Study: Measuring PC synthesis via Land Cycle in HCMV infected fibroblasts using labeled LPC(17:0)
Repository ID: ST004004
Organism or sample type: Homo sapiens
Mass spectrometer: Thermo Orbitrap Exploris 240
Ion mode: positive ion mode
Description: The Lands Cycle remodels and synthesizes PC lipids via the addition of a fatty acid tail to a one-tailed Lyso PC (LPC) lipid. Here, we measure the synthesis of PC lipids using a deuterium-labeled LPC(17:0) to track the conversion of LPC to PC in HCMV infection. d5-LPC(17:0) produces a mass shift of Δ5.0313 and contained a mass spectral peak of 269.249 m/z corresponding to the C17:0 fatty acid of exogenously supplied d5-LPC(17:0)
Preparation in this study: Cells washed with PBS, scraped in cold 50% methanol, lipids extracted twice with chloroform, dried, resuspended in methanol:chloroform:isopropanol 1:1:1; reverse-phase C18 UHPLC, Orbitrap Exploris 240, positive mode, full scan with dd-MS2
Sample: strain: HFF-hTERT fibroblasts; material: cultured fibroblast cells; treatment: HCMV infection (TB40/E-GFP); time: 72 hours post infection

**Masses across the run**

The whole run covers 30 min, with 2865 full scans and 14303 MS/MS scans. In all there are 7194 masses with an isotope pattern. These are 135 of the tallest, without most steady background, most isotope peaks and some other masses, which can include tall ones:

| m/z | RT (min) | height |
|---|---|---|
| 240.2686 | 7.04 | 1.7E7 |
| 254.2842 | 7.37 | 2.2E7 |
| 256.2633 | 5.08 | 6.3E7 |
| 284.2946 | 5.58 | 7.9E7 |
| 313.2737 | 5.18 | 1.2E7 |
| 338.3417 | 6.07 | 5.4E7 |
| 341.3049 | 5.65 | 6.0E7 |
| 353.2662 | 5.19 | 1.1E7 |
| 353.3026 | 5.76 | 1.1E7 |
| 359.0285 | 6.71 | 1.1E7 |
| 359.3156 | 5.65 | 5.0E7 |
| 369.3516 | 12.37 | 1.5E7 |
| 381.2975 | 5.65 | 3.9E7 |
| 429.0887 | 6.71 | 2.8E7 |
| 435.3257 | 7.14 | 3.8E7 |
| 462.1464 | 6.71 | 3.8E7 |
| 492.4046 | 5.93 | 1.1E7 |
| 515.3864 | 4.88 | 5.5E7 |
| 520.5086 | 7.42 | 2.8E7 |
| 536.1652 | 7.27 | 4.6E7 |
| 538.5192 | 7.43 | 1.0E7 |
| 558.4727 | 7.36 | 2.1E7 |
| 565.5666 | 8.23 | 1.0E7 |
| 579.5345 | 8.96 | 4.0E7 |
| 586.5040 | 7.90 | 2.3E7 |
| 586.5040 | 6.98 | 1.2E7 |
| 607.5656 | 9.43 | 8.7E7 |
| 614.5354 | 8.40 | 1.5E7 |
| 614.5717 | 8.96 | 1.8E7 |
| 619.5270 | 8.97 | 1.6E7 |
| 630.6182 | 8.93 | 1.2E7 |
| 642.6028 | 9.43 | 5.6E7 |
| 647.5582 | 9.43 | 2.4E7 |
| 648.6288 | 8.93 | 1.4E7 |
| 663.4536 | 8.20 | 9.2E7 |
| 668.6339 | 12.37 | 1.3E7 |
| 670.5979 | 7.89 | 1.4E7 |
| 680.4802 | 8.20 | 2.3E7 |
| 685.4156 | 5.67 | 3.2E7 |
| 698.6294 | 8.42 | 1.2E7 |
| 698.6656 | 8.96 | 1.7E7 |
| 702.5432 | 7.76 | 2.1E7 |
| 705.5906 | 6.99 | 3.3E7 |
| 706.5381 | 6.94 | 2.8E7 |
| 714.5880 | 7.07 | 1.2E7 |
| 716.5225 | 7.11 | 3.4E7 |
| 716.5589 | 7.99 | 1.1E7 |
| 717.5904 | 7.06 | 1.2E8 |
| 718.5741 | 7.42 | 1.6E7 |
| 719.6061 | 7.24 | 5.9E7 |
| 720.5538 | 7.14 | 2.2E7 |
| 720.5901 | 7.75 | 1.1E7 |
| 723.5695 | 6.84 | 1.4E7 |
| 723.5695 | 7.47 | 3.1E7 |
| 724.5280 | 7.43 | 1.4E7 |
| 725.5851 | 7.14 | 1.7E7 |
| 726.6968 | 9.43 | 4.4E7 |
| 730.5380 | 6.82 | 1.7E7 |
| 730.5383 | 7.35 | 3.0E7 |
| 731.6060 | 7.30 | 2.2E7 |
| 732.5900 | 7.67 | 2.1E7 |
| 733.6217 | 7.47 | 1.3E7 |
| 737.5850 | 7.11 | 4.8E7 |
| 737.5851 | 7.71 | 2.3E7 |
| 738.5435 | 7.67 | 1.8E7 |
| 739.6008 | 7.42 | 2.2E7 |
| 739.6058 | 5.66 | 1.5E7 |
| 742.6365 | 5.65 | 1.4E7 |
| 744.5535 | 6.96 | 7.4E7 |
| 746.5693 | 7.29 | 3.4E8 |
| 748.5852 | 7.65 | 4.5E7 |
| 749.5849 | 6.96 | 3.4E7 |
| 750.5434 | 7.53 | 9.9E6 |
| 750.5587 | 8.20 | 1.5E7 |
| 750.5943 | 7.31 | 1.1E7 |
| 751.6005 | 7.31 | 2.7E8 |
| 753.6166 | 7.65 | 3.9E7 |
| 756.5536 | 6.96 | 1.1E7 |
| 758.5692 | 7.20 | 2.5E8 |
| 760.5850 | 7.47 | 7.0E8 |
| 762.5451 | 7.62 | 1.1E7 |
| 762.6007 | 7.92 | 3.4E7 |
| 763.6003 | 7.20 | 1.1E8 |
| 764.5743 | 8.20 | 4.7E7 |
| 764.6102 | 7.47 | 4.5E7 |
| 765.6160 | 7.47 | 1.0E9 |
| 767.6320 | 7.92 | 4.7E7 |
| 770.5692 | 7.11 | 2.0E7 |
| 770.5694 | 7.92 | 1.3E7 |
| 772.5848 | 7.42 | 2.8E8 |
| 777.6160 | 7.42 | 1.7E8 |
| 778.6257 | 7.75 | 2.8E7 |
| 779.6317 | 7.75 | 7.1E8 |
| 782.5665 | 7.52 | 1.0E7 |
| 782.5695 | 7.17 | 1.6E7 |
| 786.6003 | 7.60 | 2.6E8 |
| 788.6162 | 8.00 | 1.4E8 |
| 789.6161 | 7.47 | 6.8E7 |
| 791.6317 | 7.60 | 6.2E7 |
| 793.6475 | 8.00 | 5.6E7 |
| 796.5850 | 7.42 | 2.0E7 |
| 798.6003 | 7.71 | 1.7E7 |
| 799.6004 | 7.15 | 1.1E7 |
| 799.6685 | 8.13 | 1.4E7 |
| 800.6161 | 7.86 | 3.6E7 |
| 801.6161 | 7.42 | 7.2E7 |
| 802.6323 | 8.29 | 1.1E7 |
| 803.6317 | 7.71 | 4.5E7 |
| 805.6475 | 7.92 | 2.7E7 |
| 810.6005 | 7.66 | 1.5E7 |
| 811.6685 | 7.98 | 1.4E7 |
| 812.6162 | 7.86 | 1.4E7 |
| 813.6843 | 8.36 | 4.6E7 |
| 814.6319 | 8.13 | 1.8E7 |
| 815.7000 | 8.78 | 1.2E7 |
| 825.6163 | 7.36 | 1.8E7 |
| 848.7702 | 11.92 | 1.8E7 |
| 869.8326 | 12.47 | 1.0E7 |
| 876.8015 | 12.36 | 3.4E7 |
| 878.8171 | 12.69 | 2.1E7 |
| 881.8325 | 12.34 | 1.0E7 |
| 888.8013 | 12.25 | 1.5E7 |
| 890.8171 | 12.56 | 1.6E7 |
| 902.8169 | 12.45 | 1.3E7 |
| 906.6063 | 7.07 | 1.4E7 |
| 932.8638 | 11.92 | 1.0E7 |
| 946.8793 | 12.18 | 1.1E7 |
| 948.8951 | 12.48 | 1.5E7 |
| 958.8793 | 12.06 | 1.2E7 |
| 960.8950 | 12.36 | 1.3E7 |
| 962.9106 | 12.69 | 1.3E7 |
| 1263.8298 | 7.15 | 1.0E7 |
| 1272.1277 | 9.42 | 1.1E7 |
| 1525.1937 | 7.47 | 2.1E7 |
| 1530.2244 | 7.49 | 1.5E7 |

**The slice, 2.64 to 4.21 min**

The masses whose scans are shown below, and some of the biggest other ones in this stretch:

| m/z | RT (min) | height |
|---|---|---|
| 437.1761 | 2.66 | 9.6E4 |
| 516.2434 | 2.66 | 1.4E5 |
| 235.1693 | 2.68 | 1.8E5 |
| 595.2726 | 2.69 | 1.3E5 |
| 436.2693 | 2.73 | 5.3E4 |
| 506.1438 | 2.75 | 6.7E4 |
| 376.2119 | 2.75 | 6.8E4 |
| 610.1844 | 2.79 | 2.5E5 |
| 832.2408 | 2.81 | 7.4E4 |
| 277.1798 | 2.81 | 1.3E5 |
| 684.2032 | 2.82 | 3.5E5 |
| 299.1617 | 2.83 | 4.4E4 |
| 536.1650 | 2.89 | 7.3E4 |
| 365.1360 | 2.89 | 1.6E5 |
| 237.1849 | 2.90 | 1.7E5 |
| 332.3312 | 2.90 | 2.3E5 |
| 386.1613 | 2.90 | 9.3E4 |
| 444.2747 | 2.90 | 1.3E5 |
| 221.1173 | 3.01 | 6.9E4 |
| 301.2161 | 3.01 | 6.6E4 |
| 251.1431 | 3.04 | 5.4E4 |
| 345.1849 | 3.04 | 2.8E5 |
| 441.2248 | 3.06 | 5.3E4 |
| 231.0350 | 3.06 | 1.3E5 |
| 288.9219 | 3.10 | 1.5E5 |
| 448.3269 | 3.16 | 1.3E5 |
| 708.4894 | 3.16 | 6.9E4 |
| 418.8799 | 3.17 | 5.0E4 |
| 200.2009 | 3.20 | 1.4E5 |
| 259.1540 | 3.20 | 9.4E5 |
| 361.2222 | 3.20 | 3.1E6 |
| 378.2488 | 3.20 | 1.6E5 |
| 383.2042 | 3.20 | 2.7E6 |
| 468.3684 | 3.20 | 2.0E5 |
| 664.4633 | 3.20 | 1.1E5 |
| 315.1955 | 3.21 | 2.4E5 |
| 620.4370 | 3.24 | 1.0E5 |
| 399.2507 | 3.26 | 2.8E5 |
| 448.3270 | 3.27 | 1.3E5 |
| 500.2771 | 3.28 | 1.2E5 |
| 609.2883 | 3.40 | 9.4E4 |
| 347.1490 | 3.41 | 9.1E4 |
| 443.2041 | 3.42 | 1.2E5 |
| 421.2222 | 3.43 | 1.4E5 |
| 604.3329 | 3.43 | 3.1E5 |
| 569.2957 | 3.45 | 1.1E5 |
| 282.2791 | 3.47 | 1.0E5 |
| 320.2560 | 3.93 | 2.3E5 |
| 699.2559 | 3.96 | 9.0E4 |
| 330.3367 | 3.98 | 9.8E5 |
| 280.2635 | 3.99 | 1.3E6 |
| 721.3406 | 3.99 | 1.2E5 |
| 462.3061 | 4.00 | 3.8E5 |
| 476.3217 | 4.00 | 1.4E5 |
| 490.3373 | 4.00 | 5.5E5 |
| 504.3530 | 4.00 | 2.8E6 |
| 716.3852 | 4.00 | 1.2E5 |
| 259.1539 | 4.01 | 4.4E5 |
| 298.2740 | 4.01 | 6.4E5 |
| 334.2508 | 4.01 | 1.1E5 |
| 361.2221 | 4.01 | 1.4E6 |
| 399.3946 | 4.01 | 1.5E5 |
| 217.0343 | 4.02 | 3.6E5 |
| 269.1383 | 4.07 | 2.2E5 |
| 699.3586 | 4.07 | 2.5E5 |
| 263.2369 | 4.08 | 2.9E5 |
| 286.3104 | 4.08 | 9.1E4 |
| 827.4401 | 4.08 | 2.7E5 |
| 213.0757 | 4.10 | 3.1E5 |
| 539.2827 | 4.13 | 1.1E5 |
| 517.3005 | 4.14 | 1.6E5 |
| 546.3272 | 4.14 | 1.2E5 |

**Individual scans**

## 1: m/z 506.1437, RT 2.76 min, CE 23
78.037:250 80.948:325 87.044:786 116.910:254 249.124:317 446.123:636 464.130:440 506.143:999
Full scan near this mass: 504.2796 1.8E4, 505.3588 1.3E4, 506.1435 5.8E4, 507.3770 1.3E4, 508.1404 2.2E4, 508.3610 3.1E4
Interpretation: Likely CC(=O)Nc1cc(N(CCOC(C)=O)CCOC(C)=O)ccc1N=Nc1ccc([N+](=O)[O-])cc1Cl (C22H24ClN5O7, [M+H]+). Estimated probability 0.70.
Fragment ions:
87.044: C4H7O2+ from *CCOC(C)=O
249.124: C13H17N2O3+
446.123: C20H21ClN5O5+ (C2H4O2 lost)
506.143: C22H25ClN5O7+ precursor
Chance of each structure for C22H24ClN5O7 [M+H]+:
70% CC(=O)Nc1cc(N(CCOC(C)=O)CCOC(C)=O)ccc1N=Nc1ccc([N+](=O)[O-])cc1Cl
30% something else

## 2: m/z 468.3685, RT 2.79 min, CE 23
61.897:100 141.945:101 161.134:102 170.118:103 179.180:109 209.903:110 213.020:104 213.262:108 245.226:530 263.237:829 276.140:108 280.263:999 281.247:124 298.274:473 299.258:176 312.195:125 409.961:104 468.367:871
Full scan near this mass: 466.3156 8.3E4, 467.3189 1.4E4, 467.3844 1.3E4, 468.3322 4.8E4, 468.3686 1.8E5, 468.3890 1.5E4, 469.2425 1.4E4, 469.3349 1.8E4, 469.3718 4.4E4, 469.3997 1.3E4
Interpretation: Best ion formula, uncertain: C27H50NO5+. Estimated probability 0.78.
Fragment ions:
170.118: C9H16NO2+
179.180: C13H23+
245.226: C18H29+
263.237: C18H31O+
280.263: C18H34NO+
281.247: C18H33O2+
298.274: C18H36NO2+
299.258: C18H35O3+
468.367: C27H50NO5+ precursor

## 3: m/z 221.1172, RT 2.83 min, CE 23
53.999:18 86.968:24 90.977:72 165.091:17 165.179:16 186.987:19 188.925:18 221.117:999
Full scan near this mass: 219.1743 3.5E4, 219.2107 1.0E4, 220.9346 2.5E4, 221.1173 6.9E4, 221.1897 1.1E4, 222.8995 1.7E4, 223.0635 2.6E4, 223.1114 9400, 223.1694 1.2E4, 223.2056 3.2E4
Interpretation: Best ion formula, uncertain: C13H17O3+. A better scan would help confirm this.

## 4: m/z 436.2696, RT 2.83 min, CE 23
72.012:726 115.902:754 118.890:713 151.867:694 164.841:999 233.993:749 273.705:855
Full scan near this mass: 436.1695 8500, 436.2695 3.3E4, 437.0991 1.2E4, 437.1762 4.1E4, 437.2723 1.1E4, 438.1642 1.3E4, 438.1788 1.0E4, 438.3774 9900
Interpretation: Best ion formula, uncertain: C24H38NO6+. This ion alone may not settle the call. Some main peaks are unassigned, so the spectrum may be mixed.

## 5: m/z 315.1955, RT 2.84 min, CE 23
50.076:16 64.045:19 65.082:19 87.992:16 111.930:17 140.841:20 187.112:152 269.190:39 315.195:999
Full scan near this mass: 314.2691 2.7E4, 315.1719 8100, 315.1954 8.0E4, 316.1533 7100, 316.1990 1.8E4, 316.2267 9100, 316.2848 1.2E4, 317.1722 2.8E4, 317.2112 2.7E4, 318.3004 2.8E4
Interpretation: Tentatively CC(C)c1ccc2c(c1)C(=O)CC1C(C)(C(=O)O)CCCC21C (C20H26O3, [M+H]+). Estimated probability 0.57. Class: Prenol lipids.
Fragment ions:
187.112: C13H15O+
269.190: C19H25O+ (CH2O2 lost)
315.195: C20H27O3+ precursor
Chance of each structure for C20H26O3 [M+H]+:
57% CC(C)c1ccc2c(c1)C(=O)CC1C(C)(C(=O)O)CCCC21C
43% something else

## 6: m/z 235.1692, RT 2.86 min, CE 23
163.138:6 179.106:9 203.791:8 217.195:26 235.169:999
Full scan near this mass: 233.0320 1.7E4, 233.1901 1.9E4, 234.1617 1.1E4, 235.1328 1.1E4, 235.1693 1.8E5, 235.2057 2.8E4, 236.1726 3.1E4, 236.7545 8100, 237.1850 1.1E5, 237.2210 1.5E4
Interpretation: Best ion formula, uncertain: C15H23O2+.

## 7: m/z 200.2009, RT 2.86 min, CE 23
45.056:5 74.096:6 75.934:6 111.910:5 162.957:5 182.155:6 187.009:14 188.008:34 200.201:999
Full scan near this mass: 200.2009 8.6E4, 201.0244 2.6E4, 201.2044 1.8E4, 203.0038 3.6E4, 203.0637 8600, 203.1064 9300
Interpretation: Best ion formula, uncertain: C12H26NO+.

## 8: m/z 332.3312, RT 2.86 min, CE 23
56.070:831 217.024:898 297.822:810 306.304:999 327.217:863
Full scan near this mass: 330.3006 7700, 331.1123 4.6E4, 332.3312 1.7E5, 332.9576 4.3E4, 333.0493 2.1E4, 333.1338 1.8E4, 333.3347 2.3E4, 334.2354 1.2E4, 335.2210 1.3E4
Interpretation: Best ion formula, uncertain: C23H42N+. Some main peaks are unassigned, so the spectrum may be mixed.

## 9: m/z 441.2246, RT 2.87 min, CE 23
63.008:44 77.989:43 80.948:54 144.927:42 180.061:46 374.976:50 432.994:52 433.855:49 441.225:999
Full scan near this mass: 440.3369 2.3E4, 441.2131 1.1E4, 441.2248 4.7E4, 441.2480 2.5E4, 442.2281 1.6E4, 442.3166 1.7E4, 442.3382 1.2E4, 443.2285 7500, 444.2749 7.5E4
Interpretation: Best ion formula, uncertain: C24H34NaO6+. A better scan would help confirm this.

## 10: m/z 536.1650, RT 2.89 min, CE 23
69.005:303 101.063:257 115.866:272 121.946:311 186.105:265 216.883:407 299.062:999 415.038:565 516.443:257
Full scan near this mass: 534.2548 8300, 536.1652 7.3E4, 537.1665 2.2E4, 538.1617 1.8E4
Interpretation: Likely siloxane background ion. A better scan would help confirm this. Estimated probability 0.93.

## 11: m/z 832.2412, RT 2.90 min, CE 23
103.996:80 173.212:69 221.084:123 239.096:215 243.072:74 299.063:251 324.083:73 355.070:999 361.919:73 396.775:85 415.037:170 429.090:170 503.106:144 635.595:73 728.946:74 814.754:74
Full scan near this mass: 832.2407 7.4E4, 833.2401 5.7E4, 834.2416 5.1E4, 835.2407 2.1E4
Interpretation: Likely siloxane background ion. Estimated probability 0.95.

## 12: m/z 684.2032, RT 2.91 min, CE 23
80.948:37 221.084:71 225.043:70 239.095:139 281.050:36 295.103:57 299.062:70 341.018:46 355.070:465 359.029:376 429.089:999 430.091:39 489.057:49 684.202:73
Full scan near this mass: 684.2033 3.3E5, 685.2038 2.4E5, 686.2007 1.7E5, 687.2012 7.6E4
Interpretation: Likely siloxane background ion. Estimated probability 0.95.

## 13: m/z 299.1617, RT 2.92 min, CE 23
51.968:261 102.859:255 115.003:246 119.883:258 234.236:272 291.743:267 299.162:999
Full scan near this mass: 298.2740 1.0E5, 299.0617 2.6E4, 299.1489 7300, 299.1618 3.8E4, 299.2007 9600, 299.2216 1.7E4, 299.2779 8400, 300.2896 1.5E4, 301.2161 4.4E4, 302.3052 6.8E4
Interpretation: Best ion formula, uncertain: C17H24NaO3+. This ion alone may not settle the call. The spectrum may be mixed.

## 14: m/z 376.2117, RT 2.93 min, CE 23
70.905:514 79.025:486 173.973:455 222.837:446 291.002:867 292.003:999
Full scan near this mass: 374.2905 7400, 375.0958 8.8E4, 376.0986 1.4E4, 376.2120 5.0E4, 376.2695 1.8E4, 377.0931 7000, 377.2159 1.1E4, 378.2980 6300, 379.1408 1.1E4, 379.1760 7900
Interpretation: Best ion formula, uncertain: C21H30NO5+. This ion alone may not settle the call. Some main peaks are unassigned, so the spectrum may be mixed.

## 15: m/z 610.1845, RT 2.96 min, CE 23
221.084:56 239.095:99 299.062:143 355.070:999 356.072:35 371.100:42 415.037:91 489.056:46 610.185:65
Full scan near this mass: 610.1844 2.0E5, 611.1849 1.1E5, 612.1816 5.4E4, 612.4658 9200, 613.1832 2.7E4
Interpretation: Likely siloxane background ion. Estimated probability 0.95.

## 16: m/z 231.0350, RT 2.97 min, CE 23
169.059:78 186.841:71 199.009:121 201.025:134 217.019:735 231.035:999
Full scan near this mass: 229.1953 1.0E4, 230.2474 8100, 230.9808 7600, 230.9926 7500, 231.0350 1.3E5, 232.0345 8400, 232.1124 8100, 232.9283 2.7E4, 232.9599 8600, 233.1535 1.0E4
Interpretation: Likely metal adduct ion. Estimated probability 0.51.

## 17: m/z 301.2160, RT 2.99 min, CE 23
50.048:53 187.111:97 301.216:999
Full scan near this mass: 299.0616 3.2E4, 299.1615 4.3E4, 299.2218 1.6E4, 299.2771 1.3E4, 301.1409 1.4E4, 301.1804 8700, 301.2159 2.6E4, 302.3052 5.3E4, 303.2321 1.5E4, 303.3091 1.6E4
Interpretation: Best ion formula, uncertain: C20H29O2+. A better scan would help confirm this. Estimated probability 0.79.
Fragment ions:
187.111: C13H15O+
301.216: C20H29O2+ precursor

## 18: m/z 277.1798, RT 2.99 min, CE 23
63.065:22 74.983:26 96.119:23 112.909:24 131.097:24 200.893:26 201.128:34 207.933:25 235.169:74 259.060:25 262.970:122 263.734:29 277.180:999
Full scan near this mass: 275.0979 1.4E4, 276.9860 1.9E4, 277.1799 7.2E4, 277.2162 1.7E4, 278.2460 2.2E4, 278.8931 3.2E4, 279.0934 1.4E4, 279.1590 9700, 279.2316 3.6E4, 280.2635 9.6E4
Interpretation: Best ion formula, uncertain: C17H25O3+. A better scan would help confirm this.

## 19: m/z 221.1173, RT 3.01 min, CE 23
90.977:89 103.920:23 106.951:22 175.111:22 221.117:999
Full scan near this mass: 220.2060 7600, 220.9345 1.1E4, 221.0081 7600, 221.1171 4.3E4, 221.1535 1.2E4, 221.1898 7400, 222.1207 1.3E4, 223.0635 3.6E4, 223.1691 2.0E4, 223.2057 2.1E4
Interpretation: Best ion formula, uncertain: C13H17O3+. A better scan would help confirm this.

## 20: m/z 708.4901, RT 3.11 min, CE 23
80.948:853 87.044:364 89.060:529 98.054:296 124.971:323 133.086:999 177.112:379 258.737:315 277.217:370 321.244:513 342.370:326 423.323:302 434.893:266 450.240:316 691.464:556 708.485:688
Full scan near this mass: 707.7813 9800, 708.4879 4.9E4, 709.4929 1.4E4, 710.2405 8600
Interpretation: Likely formula C36H66O12 ([M+NH4]+, ion C36H70NO12+). Estimated probability 0.91.
Fragment ions:
87.044: C4H7O2+
89.060: C4H9O2+
133.086: C6H13O3+
177.112: C8H17O4+
277.217: C18H29O2+
691.464: C36H67O12+ (NH3 lost)
708.485: C36H70NO12+ precursor
Chance of each structure for C36H66O12 [M+NH4]+:
42% CCCCCCCCc1ccc(OCCOCCOCCOCCOCCOCCOCCOCCOCCOCCOCCO)cc1
36% Octoxynol-11, CC(C)(C)CC(C)(C)c1ccc(OCCOCCOCCOCCOCCOCCOCCOCCOCCOCCOCCO)cc1
22% something else

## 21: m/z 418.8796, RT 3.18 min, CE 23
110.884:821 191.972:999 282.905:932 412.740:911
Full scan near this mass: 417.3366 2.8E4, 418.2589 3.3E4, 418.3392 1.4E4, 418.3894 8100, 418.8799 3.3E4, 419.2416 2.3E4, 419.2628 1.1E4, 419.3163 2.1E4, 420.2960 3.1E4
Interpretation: Likely inorganic or metal-containing ion. Estimated probability 0.65. The spectrum may be mixed.

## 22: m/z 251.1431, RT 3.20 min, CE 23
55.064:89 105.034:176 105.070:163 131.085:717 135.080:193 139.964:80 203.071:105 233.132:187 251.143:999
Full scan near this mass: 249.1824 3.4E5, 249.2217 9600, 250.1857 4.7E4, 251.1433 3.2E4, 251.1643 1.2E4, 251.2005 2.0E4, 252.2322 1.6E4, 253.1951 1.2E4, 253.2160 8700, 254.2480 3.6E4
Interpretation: Composition C18H19O+; not identified further. Estimated probability 1.00.
Fragment ions:
105.034: C7H5O+
105.070: C8H9+
131.085: C10H11+
135.080: C9H11O+
233.132: C18H17+ (H2O lost)
251.143: C18H19O+ precursor

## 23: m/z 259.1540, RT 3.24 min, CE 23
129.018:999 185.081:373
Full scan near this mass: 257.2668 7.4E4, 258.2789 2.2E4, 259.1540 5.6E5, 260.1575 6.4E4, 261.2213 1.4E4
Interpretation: Likely formula C13H22O5 ([M+H]+, ion C13H23O5+). Estimated probability 0.94. Class: Keto acids and derivatives.
Fragment ions:
129.018: C5H5O4+
185.081: C9H13O4+ (C4H10O lost)
Chance of each structure for C13H22O5 [M+H]+:
6% bis(2-methylpropyl) 3-oxopentanedioate, CC(C)COC(=O)CC(=O)CC(=O)OCC(C)C
6% dibutyl 3-oxopentanedioate, CCCCOC(=O)CC(=O)CC(=O)OCCCC
6% dibutyl 2-acetylpropanedioate, CCCCOC(=O)C(C(C)=O)C(=O)OCCCC
5% bis(2-methylpropyl) 2-acetylpropanedioate, CC(=O)C(C(=O)OCC(C)C)C(=O)OCC(C)C
77% something else

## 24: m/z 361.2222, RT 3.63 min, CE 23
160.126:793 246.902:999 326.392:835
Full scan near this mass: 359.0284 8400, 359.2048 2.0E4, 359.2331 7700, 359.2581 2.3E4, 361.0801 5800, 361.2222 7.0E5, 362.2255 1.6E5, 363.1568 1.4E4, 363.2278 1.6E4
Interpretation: Best ion formula, uncertain: C18H33O7+. This ion alone may not settle the call.

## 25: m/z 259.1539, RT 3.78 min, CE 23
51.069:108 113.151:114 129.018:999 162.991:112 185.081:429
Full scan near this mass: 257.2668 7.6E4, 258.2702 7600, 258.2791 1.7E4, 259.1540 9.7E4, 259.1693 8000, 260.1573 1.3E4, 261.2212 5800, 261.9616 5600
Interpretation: Best ion formula, uncertain: C13H23O5+. Estimated probability 0.80.
Fragment ions:
129.018: C5H5O4+
185.081: C9H13O4+ (C4H10O lost)
Chance of each structure for C13H22O5 [M+H]+:
15% ditert-butyl 3-oxopentanedioate, CC(C)(C)OC(=O)CC(=O)CC(=O)OC(C)(C)C
4% ditert-butyl 2-oxopentanedioate, CC(C)(C)OC(=O)CCC(=O)C(=O)OC(C)(C)C
81% something else

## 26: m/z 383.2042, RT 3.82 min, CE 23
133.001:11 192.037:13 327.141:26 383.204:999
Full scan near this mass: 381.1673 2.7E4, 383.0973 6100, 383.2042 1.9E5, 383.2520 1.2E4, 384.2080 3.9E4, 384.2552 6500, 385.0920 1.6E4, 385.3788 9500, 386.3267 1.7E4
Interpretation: Tentatively Tributyl citrate, CCCCOC(=O)CC(O)(CC(=O)OCCCC)C(=O)OCCCC (C18H32O7, [M+Na]+). Estimated probability 0.51.
Fragment ions:
327.141: C14H24NaO7+ (C4H8 lost)
383.204: C18H32NaO7+ precursor
Chance of each structure for C18H32O7 [M+Na]+:
51% Tributyl citrate, CCCCOC(=O)CC(O)(CC(=O)OCCCC)C(=O)OCCCC
49% something else

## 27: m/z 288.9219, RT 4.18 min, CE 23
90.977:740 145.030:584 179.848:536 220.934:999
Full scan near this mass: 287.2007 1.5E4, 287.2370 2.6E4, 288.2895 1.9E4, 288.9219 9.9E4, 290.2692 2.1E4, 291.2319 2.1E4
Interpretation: Likely inorganic or metal-containing ion. Estimated probability 0.65.

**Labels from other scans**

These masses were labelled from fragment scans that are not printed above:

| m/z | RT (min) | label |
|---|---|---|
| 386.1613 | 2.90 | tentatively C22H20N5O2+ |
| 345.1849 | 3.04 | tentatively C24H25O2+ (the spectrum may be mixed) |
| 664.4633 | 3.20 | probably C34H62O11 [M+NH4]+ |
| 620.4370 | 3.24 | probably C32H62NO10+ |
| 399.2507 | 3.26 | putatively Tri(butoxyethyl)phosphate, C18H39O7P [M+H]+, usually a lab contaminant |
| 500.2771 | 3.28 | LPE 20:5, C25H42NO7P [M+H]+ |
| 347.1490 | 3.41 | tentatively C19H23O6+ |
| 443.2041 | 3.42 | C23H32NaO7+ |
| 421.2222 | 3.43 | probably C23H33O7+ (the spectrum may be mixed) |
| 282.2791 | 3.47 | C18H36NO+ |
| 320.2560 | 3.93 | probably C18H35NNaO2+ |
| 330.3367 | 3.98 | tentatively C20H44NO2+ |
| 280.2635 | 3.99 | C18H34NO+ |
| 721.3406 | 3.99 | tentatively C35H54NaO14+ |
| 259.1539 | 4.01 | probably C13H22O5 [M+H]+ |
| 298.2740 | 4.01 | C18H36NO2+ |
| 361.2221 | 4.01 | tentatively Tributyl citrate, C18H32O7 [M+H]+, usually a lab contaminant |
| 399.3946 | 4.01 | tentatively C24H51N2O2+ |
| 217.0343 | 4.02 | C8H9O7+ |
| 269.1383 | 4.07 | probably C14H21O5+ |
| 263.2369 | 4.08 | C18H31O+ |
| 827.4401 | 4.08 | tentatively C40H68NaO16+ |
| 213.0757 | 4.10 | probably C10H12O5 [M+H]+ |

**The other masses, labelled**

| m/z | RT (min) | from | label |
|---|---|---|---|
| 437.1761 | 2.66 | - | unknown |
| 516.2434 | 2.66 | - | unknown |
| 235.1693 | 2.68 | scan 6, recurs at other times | tentatively C15H23O2+ (perhaps background, or a peak's tail) |
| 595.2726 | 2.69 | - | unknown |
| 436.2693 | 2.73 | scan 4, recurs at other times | tentatively C24H38NO6+ (the spectrum may be mixed) (perhaps background, or a peak's tail) |
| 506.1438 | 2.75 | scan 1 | likely CC(=O)Nc1cc(N(CCOC(C)=O)CCOC(C)=O)ccc1N=Nc1ccc([N+](=O)[O-])cc1Cl, C22H24ClN5O7 [M+H]+, usually a lab contaminant |
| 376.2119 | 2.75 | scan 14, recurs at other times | tentatively C21H30NO5+ (the spectrum may be mixed) (perhaps background, or a peak's tail) |
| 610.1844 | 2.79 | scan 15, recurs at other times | probably a siloxane background ion (perhaps background, or a peak's tail) |
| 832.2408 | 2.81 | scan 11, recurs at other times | probably a siloxane background ion (perhaps background, or a peak's tail) |
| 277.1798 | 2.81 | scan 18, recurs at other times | tentatively C17H25O3+ (perhaps background, or a peak's tail) |
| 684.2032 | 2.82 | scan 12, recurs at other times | probably a siloxane background ion (perhaps background, or a peak's tail) |
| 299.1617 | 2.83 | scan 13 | tentatively C17H24NaO3+ (the spectrum may be mixed) |
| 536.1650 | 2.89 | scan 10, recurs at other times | probably a siloxane background ion (perhaps background, or a peak's tail) |
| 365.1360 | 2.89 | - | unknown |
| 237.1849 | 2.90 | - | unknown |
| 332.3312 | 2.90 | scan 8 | tentatively C23H42N+ (the spectrum may be mixed) |
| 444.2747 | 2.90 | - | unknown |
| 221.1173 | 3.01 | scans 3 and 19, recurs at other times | tentatively C13H17O3+ (perhaps background, or a peak's tail) |
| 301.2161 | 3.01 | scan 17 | tentatively C20H29O2+ |
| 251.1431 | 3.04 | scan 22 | C18H19O+ |
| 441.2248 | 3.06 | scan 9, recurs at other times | tentatively C24H34NaO6+ (perhaps background, or a peak's tail) |
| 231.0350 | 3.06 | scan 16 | probably a metal adduct ion |
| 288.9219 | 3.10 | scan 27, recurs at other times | probably an inorganic or metal-containing ion (perhaps background, or a peak's tail) |
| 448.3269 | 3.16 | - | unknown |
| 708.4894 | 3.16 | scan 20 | probably C36H66O12 [M+NH4]+ |
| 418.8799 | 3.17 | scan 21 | probably an inorganic or metal-containing ion |
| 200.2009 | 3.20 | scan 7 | tentatively C12H26NO+ |
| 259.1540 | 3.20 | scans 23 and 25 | probably C13H22O5 [M+H]+ |
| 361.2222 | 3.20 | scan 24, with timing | probably [M+H]+ of the molecule that gives 383.2042 (tentatively Tributyl citrate), usually a lab contaminant |
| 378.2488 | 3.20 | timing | probably [M+NH4]+ of the molecule that gives 383.2042 (tentatively Tributyl citrate), usually a lab contaminant |
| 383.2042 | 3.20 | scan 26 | tentatively Tributyl citrate, C18H32O7 [M+Na]+, usually a lab contaminant |
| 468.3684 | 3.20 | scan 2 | tentatively C27H50NO5+ |
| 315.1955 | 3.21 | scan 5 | tentatively CC(C)c1ccc2c(c1)C(=O)CC1C(C)(C(=O)O)CCCC21C, C20H26O3 [M+H]+ |
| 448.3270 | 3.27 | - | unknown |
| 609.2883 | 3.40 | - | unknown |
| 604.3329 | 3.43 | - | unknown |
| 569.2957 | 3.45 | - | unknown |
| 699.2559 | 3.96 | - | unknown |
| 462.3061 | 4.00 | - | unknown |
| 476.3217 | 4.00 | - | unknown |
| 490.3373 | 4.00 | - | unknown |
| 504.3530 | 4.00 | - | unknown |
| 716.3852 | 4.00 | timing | probably [M+NH4]+ of the molecule that gives 721.3406 (tentatively C35H54O14) |
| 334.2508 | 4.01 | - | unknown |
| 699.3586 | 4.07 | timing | probably [M+H]+ of the molecule that gives 721.3406 (tentatively C35H54O14) |
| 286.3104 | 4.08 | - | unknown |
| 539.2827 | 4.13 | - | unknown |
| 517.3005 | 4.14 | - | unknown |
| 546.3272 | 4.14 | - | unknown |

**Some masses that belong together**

- At 3.20 min, 3 masses probably come from one molecule, tentatively Tributyl citrate (C18H32O7), usually a lab contaminant: 383.2042 [M+Na]+, 361.2222 [M+H]+ and 378.2488 [M+NH4]+.
- At 3.99 min, 3 masses probably come from one molecule, C35H54O14: 721.3406 [M+Na]+, 699.3586 [M+H]+ and 716.3852 [M+NH4]+.